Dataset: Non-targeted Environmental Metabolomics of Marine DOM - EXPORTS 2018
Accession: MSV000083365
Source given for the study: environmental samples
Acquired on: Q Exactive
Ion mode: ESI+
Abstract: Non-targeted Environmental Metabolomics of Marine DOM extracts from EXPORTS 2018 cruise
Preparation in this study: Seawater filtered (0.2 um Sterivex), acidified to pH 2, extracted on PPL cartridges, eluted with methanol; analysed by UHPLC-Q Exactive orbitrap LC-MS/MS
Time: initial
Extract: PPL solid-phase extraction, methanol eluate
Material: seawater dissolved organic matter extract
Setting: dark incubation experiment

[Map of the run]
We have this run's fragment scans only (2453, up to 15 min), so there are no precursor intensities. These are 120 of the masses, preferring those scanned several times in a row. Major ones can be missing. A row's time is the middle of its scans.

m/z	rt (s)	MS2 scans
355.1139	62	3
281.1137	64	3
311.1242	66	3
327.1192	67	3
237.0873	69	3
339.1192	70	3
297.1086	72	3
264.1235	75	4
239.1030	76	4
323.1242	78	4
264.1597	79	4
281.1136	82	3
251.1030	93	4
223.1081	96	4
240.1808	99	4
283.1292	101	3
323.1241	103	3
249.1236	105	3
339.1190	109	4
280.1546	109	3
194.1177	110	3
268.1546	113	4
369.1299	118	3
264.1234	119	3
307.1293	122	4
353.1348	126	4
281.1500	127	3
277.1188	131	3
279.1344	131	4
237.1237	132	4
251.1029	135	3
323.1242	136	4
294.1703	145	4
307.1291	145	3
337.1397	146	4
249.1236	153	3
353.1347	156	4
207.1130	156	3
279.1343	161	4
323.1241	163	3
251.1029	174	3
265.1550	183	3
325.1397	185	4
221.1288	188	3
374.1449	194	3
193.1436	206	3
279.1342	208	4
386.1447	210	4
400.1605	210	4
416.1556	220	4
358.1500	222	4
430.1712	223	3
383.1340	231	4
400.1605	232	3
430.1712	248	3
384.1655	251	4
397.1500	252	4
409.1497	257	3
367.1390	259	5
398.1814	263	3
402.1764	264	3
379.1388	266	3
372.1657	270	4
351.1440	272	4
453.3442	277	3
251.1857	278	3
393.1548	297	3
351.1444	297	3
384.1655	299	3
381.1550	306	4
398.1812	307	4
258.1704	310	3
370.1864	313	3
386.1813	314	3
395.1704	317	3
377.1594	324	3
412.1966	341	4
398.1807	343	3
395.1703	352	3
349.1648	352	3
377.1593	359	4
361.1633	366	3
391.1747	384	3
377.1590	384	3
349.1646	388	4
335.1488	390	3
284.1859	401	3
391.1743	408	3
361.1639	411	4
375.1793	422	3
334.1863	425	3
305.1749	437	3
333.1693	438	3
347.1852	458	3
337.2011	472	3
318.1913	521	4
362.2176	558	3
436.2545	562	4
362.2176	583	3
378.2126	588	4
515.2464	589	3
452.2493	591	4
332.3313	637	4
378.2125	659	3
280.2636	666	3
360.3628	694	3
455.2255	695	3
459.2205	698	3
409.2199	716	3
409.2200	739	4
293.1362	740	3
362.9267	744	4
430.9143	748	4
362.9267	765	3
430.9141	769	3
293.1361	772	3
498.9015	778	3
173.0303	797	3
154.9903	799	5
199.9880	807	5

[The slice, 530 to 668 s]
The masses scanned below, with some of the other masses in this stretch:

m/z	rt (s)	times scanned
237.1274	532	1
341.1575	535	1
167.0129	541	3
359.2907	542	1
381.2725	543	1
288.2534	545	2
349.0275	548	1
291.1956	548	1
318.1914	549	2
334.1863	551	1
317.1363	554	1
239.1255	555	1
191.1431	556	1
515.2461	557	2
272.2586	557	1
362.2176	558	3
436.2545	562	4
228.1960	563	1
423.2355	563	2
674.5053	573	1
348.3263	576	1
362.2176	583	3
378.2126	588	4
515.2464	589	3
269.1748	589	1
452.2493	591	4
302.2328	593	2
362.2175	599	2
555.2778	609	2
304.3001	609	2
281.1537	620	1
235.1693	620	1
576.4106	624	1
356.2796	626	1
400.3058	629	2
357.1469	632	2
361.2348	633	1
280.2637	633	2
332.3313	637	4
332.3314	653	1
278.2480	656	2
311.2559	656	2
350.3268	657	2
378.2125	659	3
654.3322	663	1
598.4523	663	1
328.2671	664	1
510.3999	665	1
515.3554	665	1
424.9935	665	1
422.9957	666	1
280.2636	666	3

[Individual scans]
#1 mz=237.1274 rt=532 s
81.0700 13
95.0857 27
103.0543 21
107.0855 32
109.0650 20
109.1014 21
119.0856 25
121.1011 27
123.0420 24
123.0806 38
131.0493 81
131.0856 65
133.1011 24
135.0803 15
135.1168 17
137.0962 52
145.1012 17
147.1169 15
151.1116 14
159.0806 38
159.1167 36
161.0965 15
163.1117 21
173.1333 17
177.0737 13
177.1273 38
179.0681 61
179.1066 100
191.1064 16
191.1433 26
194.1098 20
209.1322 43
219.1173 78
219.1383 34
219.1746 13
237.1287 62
C17H17O+; most likely C17H16O as [M+H]+. No structure assigned.
Fragment ions: 237.1287 C17H17O+ (precursor); 219.1173 C17H15+ (H2O lost); 209.1322 C16H17+ (CO lost); 194.1098 C15H14+•; 161.0965 C11H13O+ (C6H4 lost); 159.0806 C11H11O+ (C6H6 lost); 145.1012 C11H13+ (C6H4O lost); 137.0962 C9H13O+; 135.0803 C9H11O+; 133.1011 C10H13+; 131.0856 C10H11+; 131.0493 C9H7O+; 121.1011 C9H13+; 119.0856 C9H11+; 109.0650 C7H9O+; 107.0855 C8H11+; 103.0543 C8H7+; 95.0857 C7H11+; 81.0700 C6H9+

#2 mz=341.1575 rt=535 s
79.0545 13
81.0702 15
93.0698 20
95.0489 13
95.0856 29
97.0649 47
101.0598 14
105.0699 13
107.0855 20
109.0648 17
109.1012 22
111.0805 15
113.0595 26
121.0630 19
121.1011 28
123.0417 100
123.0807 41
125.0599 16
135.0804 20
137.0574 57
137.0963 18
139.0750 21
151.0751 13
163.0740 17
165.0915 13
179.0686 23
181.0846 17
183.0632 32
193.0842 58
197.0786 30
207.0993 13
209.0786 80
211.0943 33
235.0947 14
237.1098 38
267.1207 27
Low-mass fragments fit 165.0915 C10H13O2+, 137.0963 C9H13O+, 135.0804 C9H11O+, 125.0599 C7H9O2+, 121.1011 C9H13+, 113.0595 C6H9O2+, 111.0805 C7H11O+, 109.1012 C8H13+, 109.0648 C7H9O+, 107.0855 C8H11+, 105.0699 C8H9+, 101.0598 C5H9O2+, 97.0649 C6H9O+, 95.0856 C7H11+, 95.0489 C6H7O+, 93.0698 C7H9+, 81.0702 C6H9+, 79.0545 C6H7+. Candidate ion formulas, none certain: C15H26NaO7+ 0.27. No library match.

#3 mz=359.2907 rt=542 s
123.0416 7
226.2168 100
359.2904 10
C19H39N2O4+; most likely C19H38N2O4 as [M+H]+. No structure assigned.
Fragment ions: 359.2904 C19H39N2O4+ (precursor); 226.2168 C14H28NO+
Chance of each structure for C19H38N2O4 [M+H]+: CCCCCCCCCCCC(=O)NCCN(CCO)CCC(=O)O: 19%; CCCCCCCCCCCC(=O)NCCN(CCO)C(C)C(=O)O: 6%; something else: 75%

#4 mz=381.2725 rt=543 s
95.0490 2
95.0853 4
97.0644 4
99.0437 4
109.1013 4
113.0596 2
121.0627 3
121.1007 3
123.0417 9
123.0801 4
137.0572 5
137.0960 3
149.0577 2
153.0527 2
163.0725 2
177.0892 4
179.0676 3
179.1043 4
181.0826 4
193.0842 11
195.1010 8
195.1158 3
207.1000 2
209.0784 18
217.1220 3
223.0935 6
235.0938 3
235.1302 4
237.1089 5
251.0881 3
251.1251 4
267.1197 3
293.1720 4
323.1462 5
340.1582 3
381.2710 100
Comes out with scan 3, and the two masses fit one molecule, C19H38N2O4, as [M+H]+ there and [M+Na]+ here. The ion is then C19H38N2NaO4+.
Fragment ions: 381.2710 C19H38N2NaO4+ (precursor); 293.1720 C15H26NaO4+ (C4H12N2 lost); 251.1251 C12H20NaO4+; 235.1302 C12H20NaO3+; 223.0935 C10H16NaO4+; 209.0784 C9H14NaO4+; 207.1000 C10H16NaO3+; 195.1010 C11H15O3+; 193.0842 C9H14NaO3+; 179.1043 C9H16NaO2+; 179.0676 C8H12NaO3+; 177.0892 C9H14NaO2+; 163.0725 C8H12NaO2+; 153.0527 C6H10NaO3+; 149.0577 C7H10NaO2+; 137.0960 C9H13O+; 137.0572 C6H10NaO2+; 123.0417 C5H8NaO2+; 121.1007 C9H13+; 121.0627 C6H10NaO+; 113.0596 C6H9O2+; 109.1013 C8H13+; 99.0437 C5H7O2+; 97.0644 C6H9O+; 95.0853 C7H11+; 95.0490 C6H7O+

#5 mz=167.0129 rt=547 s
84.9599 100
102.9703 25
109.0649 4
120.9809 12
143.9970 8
Reads as inorganic or metal-containing ion.

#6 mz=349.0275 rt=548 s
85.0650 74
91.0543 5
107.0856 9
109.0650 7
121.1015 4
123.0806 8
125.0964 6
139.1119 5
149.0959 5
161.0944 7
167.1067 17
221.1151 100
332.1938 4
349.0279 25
Low-mass fragments fit 125.0964 C8H13O+, 109.0650 C7H9O+, 107.0856 C8H11+, 85.0650 C5H9O+. Formula: undetermined. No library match.

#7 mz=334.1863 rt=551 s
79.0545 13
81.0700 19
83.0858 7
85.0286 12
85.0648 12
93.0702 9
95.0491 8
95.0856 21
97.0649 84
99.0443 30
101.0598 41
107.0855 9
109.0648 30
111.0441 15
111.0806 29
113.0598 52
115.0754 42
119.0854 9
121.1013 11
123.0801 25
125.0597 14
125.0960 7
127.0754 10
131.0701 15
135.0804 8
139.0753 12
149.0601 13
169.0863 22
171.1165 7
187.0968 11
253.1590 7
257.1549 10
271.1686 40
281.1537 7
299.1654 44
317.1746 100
Best ion formula, uncertain: C15H28NO7+.
Fragment ions: 187.0968 C9H15O4+; 171.1165 C13H15+; 169.0863 C9H13O3+; 149.0601 C9H9O2+; 139.0753 C8H11O2+; 135.0804 C9H11O+; 131.0701 C6H11O3+; 127.0754 C7H11O2+; 125.0960 C8H13O+; 125.0597 C7H9O2+; 121.1013 C9H13+; 119.0854 C9H11+; 115.0754 C6H11O2+; 113.0598 C6H9O2+; 111.0806 C7H11O+; 111.0441 C6H7O2+; 109.0648 C7H9O+; 107.0855 C8H11+; 101.0598 C5H9O2+; 99.0443 C5H7O2+; 97.0649 C6H9O+; 95.0856 C7H11+; 95.0491 C6H7O+; 93.0702 C7H9+; 85.0648 C5H9O+; 85.0286 C4H5O2+; 83.0858 C6H11+; 81.0700 C6H9+; 79.0545 C6H7+

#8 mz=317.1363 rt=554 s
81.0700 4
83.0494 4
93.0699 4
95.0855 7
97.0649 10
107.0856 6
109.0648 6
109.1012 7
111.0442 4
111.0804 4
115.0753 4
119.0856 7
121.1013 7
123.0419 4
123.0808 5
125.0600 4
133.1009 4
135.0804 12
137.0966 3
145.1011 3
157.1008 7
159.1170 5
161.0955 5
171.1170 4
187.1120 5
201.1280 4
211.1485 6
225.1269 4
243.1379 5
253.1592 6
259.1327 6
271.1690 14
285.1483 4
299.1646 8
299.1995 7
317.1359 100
Best ion formula, uncertain: C16H22NaO5+. The call may need more than this one scan.
Fragment ions: 317.1359 C16H22NaO5+ (precursor); 259.1327 C16H19O3+; 243.1379 C16H19O2+; 225.1269 C16H17O+; 201.1280 C14H17O+; 187.1120 C13H15O+; 171.1170 C13H15+; 161.0955 C11H13O+; 159.1170 C12H15+; 157.1008 C12H13+; 145.1011 C11H13+; 137.0966 C9H13O+; 135.0804 C9H11O+; 133.1009 C10H13+; 125.0600 C7H9O2+; 123.0419 C5H8NaO2+; 121.1013 C9H13+; 119.0856 C9H11+; 115.0753 C6H11O2+; 111.0804 C7H11O+; 111.0442 C6H7O2+; 109.1012 C8H13+; 109.0648 C7H9O+; 107.0856 C8H11+; 97.0649 C6H9O+; 95.0855 C7H11+; 93.0699 C7H9+; 83.0494 C5H7O+; 81.0700 C6H9+

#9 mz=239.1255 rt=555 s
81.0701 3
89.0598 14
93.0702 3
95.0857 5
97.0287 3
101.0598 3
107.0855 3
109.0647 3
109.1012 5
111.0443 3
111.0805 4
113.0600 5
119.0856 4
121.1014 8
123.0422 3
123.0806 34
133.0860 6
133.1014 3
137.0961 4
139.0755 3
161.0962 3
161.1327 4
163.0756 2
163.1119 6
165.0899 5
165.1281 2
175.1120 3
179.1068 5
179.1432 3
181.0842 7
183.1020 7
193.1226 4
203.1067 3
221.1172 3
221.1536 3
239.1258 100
C11H20NaO4+; most likely C11H20O4 as [M+Na]+. No structure assigned. This scan alone may not settle the call.
Fragment ions: 239.1258 C11H20NaO4+ (precursor); 183.1020 C10H15O3+; 181.0842 C8H14NaO3+ (C3H6O lost); 179.1068 C11H15O2+; 165.1281 C11H17O+; 163.1119 C11H15O+; 161.0962 C11H13O+; 139.0755 C8H11O2+; 137.0961 C9H13O+; 133.1014 C10H13+; 133.0860 C6H13O3+; 123.0422 C5H8NaO2+; 121.1014 C9H13+; 119.0856 C9H11+; 113.0600 C6H9O2+; 111.0805 C7H11O+; 111.0443 C6H7O2+; 109.1012 C8H13+; 109.0647 C7H9O+; 107.0855 C8H11+; 101.0598 C5H9O2+; 97.0287 C5H5O2+; 95.0857 C7H11+; 93.0702 C7H9+; 89.0598 C4H9O2+; 81.0701 C6H9+

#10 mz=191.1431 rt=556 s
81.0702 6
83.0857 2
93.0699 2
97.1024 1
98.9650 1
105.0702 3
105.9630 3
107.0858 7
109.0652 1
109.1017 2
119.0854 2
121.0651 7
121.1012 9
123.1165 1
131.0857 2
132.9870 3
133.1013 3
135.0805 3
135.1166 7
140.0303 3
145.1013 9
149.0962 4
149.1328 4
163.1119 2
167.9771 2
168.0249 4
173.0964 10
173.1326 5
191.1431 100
Composition C13H19O+; not identified further.
Fragment ions: 191.1431 C13H19O+ (precursor); 173.1326 C13H17+ (H2O lost); 163.1119 C11H15O+ (C2H4 lost); 149.1328 C11H17+ (C2H2O lost); 149.0962 C10H13O+ (C3H6 lost); 145.1013 C11H13+ (C2H6O lost); 135.1166 C10H15+ (C3H4O lost); 135.0805 C9H11O+ (C4H8 lost); 133.1013 C10H13+ (C3H6O lost); 131.0857 C10H11+ (C3H8O lost); 123.1165 C9H15+ (C4H4O lost); 121.1012 C9H13+ (C4H6O lost); 121.0651 C8H9O+ (C5H10 lost); 119.0854 C9H11+ (C4H8O lost); 109.1017 C8H13+ (C5H6O lost); 109.0652 C7H9O+ (C6H10 lost); 107.0858 C8H11+ (C5H8O lost); 105.0702 C8H9+ (C5H10O lost); 93.0699 C7H9+ (C6H10O lost); 83.0857 C6H11+; 81.0702 C6H9+

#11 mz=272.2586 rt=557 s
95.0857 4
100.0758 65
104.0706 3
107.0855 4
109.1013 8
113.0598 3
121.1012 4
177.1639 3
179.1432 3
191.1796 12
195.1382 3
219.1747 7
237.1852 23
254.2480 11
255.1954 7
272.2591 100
C16H34NO2+; most likely C16H33NO2 as [M+H]+. No structure assigned.
Fragment ions: 272.2591 C16H34NO2+ (precursor); 254.2480 C16H32NO+ (H2O lost); 191.1796 C14H23+; 177.1639 C13H21+; 121.1012 C9H13+; 113.0598 C6H9O2+; 109.1013 C8H13+; 107.0855 C8H11+; 104.0706 C4H10NO2+; 100.0758 C5H10NO+; 95.0857 C7H11+

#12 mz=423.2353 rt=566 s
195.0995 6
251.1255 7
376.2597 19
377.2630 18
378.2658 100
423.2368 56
C21H36NaO7+; most likely C21H36O7 as [M+Na]+. No structure assigned. Much of the strong signal is not assigned to this ion.

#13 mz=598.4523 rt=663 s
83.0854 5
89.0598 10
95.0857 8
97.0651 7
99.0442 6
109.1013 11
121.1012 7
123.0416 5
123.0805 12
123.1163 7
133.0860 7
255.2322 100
Tentatively CCCCCCCCCCCCCC(=O)OCCOCCOCCOCCOCCOCCOCCOCCO or a related isomer (C30H60O10, [M+NH4]+).
Fragment ions: 255.2322 C16H31O2+; 133.0860 C6H13O3+; 123.1163 C9H15+; 121.1012 C9H13+; 109.1013 C8H13+; 99.0442 C5H7O2+; 97.0651 C6H9O+; 95.0857 C7H11+; 89.0598 C4H9O2+; 83.0854 C6H11+
Chance of each structure for C30H60O10 [M+NH4]+: CCCCCCCCCCCCCC(=O)OCCOCCOCCOCCOCCOCCOCCOCCO: 41%; something else: 59%

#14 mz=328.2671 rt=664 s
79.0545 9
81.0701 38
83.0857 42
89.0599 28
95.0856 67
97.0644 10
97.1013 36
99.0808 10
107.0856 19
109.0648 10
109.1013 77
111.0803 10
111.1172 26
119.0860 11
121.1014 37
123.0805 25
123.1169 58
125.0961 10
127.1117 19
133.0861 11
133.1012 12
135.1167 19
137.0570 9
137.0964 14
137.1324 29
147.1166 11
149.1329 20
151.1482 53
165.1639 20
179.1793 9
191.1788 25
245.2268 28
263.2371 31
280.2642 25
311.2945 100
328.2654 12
Precursor loses CH4S to 280.2642. Low-mass fragments fit 165.1639 C12H21+, 151.1482 C11H19+, 137.1324 C10H17+, 127.1117 C8H15O+, 125.0961 C8H13O+, 123.1169 C9H15+, 121.1014 C9H13+, 119.0860 C9H11+, 111.1172 C8H15+, 111.0803 C7H11O+, 109.1013 C8H13+, 109.0648 C7H9O+, 107.0856 C8H11+, 99.0808 C6H11O+, 97.1013 C7H13+, 97.0644 C6H9O+, 95.0856 C7H11+, 89.0599 C4H9O2+, 83.0857 C6H11+, 81.0701 C6H9+, 79.0545 C6H7+. Formula: undetermined. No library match.

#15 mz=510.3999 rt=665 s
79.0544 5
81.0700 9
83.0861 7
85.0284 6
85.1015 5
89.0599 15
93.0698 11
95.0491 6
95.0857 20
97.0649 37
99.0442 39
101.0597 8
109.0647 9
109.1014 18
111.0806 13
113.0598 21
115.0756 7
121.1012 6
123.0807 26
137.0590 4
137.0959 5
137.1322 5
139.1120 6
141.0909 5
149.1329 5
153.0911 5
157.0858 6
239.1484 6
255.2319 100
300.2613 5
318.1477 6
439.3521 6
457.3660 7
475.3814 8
Tentatively CCCCCCCCCCCCCC(=O)OCCOCCOCCOCCOCCOCCO or a related isomer (C26H52O8, [M+NH4]+).
Fragment ions: 255.2319 C16H31O2+; 239.1484 C10H23O6+; 157.0858 C8H13O3+; 153.0911 C9H13O2+; 149.1329 C11H17+; 141.0909 C8H13O2+; 139.1120 C9H15O+; 137.1322 C10H17+; 137.0959 C9H13O+; 137.0590 C8H9O2+; 121.1012 C9H13+; 115.0756 C6H11O2+; 113.0598 C6H9O2+; 111.0806 C7H11O+; 109.1014 C8H13+; 109.0647 C7H9O+; 101.0597 C5H9O2+; 99.0442 C5H7O2+; 97.0649 C6H9O+; 95.0857 C7H11+; 95.0491 C6H7O+; 93.0698 C7H9+; 89.0599 C4H9O2+; 85.1015 C6H13+; 85.0284 C4H5O2+; 83.0861 C6H11+; 81.0700 C6H9+; 79.0544 C6H7+
Chance of each structure for C26H52O8 [M+NH4]+: CCCCCCCCCCCCCC(=O)OCCOCCOCCOCCOCCOCCO: 36%; something else: 64%

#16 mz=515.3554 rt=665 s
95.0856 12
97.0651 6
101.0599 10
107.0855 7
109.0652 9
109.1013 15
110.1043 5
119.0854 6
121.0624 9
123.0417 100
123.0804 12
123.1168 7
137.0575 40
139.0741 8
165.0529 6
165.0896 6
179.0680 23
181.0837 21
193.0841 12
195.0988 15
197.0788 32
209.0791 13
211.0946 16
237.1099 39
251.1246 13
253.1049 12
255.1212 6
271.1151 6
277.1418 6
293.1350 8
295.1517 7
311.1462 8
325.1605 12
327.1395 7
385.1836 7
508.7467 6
Comes out with scan 15, and together they fit one molecule, C26H52O8, as [M+NH4]+ there and [M+Na]+ here. Without that clue: Low-mass fragments fit 123.1168 C9H15+, 119.0854 C9H11+, 109.1013 C8H13+, 109.0652 C7H9O+, 107.0855 C8H11+, 101.0599 C5H9O2+, 97.0651 C6H9O+, 95.0856 C7H11+. Candidate ion formulas, none certain: C26H52NaO8+ 0.16. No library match.

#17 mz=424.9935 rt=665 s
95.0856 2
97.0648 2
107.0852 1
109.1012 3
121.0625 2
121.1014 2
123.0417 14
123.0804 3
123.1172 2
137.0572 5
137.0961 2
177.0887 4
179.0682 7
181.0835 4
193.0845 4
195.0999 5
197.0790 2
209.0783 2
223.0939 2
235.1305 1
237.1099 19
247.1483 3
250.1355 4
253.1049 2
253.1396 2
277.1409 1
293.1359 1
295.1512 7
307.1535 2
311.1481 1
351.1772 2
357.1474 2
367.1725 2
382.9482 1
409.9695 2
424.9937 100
Low-mass fragments fit 137.0961 C9H13O+, 123.1172 C9H15+, 121.1014 C9H13+, 109.1012 C8H13+, 107.0852 C8H11+, 97.0648 C6H9O+, 95.0856 C7H11+. Formula: undetermined. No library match.

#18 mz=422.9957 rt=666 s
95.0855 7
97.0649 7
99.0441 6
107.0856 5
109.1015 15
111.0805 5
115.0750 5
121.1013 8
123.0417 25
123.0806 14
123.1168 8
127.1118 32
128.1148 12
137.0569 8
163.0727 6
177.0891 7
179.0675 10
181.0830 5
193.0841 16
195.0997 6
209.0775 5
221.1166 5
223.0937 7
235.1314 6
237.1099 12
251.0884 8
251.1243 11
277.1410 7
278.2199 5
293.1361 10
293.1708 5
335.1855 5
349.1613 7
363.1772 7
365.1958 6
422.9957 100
Low-mass fragments fit 127.1118 C8H15O+, 123.1168 C9H15+, 121.1013 C9H13+, 115.0750 C6H11O2+, 111.0805 C7H11O+, 109.1015 C8H13+, 107.0856 C8H11+, 99.0441 C5H7O2+, 97.0649 C6H9O+, 95.0855 C7H11+. Formula: undetermined. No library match.

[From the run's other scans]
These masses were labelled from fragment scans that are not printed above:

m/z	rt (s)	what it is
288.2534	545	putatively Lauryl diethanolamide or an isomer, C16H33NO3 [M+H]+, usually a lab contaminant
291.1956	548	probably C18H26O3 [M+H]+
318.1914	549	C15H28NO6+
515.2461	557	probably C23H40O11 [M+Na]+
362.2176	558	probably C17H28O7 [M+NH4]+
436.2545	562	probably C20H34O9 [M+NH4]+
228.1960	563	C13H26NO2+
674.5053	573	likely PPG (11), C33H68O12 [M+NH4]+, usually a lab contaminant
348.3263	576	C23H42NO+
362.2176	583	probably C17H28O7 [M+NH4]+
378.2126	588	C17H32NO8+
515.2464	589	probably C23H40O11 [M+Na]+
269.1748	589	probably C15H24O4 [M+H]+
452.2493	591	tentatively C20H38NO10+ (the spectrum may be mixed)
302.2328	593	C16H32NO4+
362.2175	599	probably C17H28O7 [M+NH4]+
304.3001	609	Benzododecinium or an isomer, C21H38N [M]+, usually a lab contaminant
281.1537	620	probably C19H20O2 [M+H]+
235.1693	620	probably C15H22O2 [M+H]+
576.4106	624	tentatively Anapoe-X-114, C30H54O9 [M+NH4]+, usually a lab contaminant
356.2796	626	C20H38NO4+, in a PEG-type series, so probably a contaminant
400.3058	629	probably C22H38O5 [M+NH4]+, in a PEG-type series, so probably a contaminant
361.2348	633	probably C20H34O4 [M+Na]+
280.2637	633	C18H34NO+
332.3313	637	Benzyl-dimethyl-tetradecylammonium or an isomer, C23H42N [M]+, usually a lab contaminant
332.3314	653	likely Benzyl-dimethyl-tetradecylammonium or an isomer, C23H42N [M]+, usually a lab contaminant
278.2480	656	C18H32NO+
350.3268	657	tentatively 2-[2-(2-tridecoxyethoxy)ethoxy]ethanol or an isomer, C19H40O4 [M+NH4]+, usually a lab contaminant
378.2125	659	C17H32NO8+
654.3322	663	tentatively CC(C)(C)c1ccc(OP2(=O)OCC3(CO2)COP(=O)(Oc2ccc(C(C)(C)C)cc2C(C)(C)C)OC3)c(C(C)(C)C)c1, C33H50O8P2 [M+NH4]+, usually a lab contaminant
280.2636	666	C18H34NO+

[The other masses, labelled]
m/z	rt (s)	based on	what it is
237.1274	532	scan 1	probably C17H16O [M+H]+
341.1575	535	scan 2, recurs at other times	unknown (perhaps background, or a peak's tail)
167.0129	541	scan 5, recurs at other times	probably an inorganic or metal-containing ion (perhaps background, or a peak's tail)
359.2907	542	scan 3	probably C19H38N2O4 [M+H]+
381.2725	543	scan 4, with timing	probably [M+Na]+ of the molecule that gives 359.2907 (C19H38N2O4)
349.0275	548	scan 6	unknown
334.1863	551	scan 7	tentatively C15H28NO7+
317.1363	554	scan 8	tentatively C16H22NaO5+
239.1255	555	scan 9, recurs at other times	probably C11H20O4 [M+Na]+ (perhaps background, or a peak's tail)
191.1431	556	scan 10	C13H19O+
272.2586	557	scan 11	probably C16H33NO2 [M+H]+
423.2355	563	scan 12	probably C21H36O7 [M+Na]+ (the spectrum may be mixed)
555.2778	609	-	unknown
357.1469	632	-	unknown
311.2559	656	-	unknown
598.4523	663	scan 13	tentatively CCCCCCCCCCCCCC(=O)OCCOCCOCCOCCOCCOCCOCCOCCO or an isomer, C30H60O10 [M+NH4]+, usually a lab contaminant
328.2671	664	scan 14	unknown
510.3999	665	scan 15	tentatively CCCCCCCCCCCCCC(=O)OCCOCCOCCOCCOCCOCCO or an isomer, C26H52O8 [M+NH4]+, usually a lab contaminant
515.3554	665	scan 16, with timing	probably [M+Na]+ of the molecule that gives 510.3999 (tentatively CCCCCCCCCCCCCC(=O)OCCOCCOCCOCCOCCOCCO or an isomer), usually a lab contaminant
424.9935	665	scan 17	unknown
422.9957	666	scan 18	unknown

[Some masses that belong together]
- At 542 s, 2 masses probably come from one molecule, C19H38N2O4: 359.2907 [M+H]+ and 381.2725 [M+Na]+.
- At 665 s, 2 masses probably come from one molecule, tentatively CCCCCCCCCCCCCC(=O)OCCOCCOCCOCCOCCOCCO or an isomer (C26H52O8), usually a lab contaminant: 510.3999 [M+NH4]+ and 515.3554 [M+Na]+.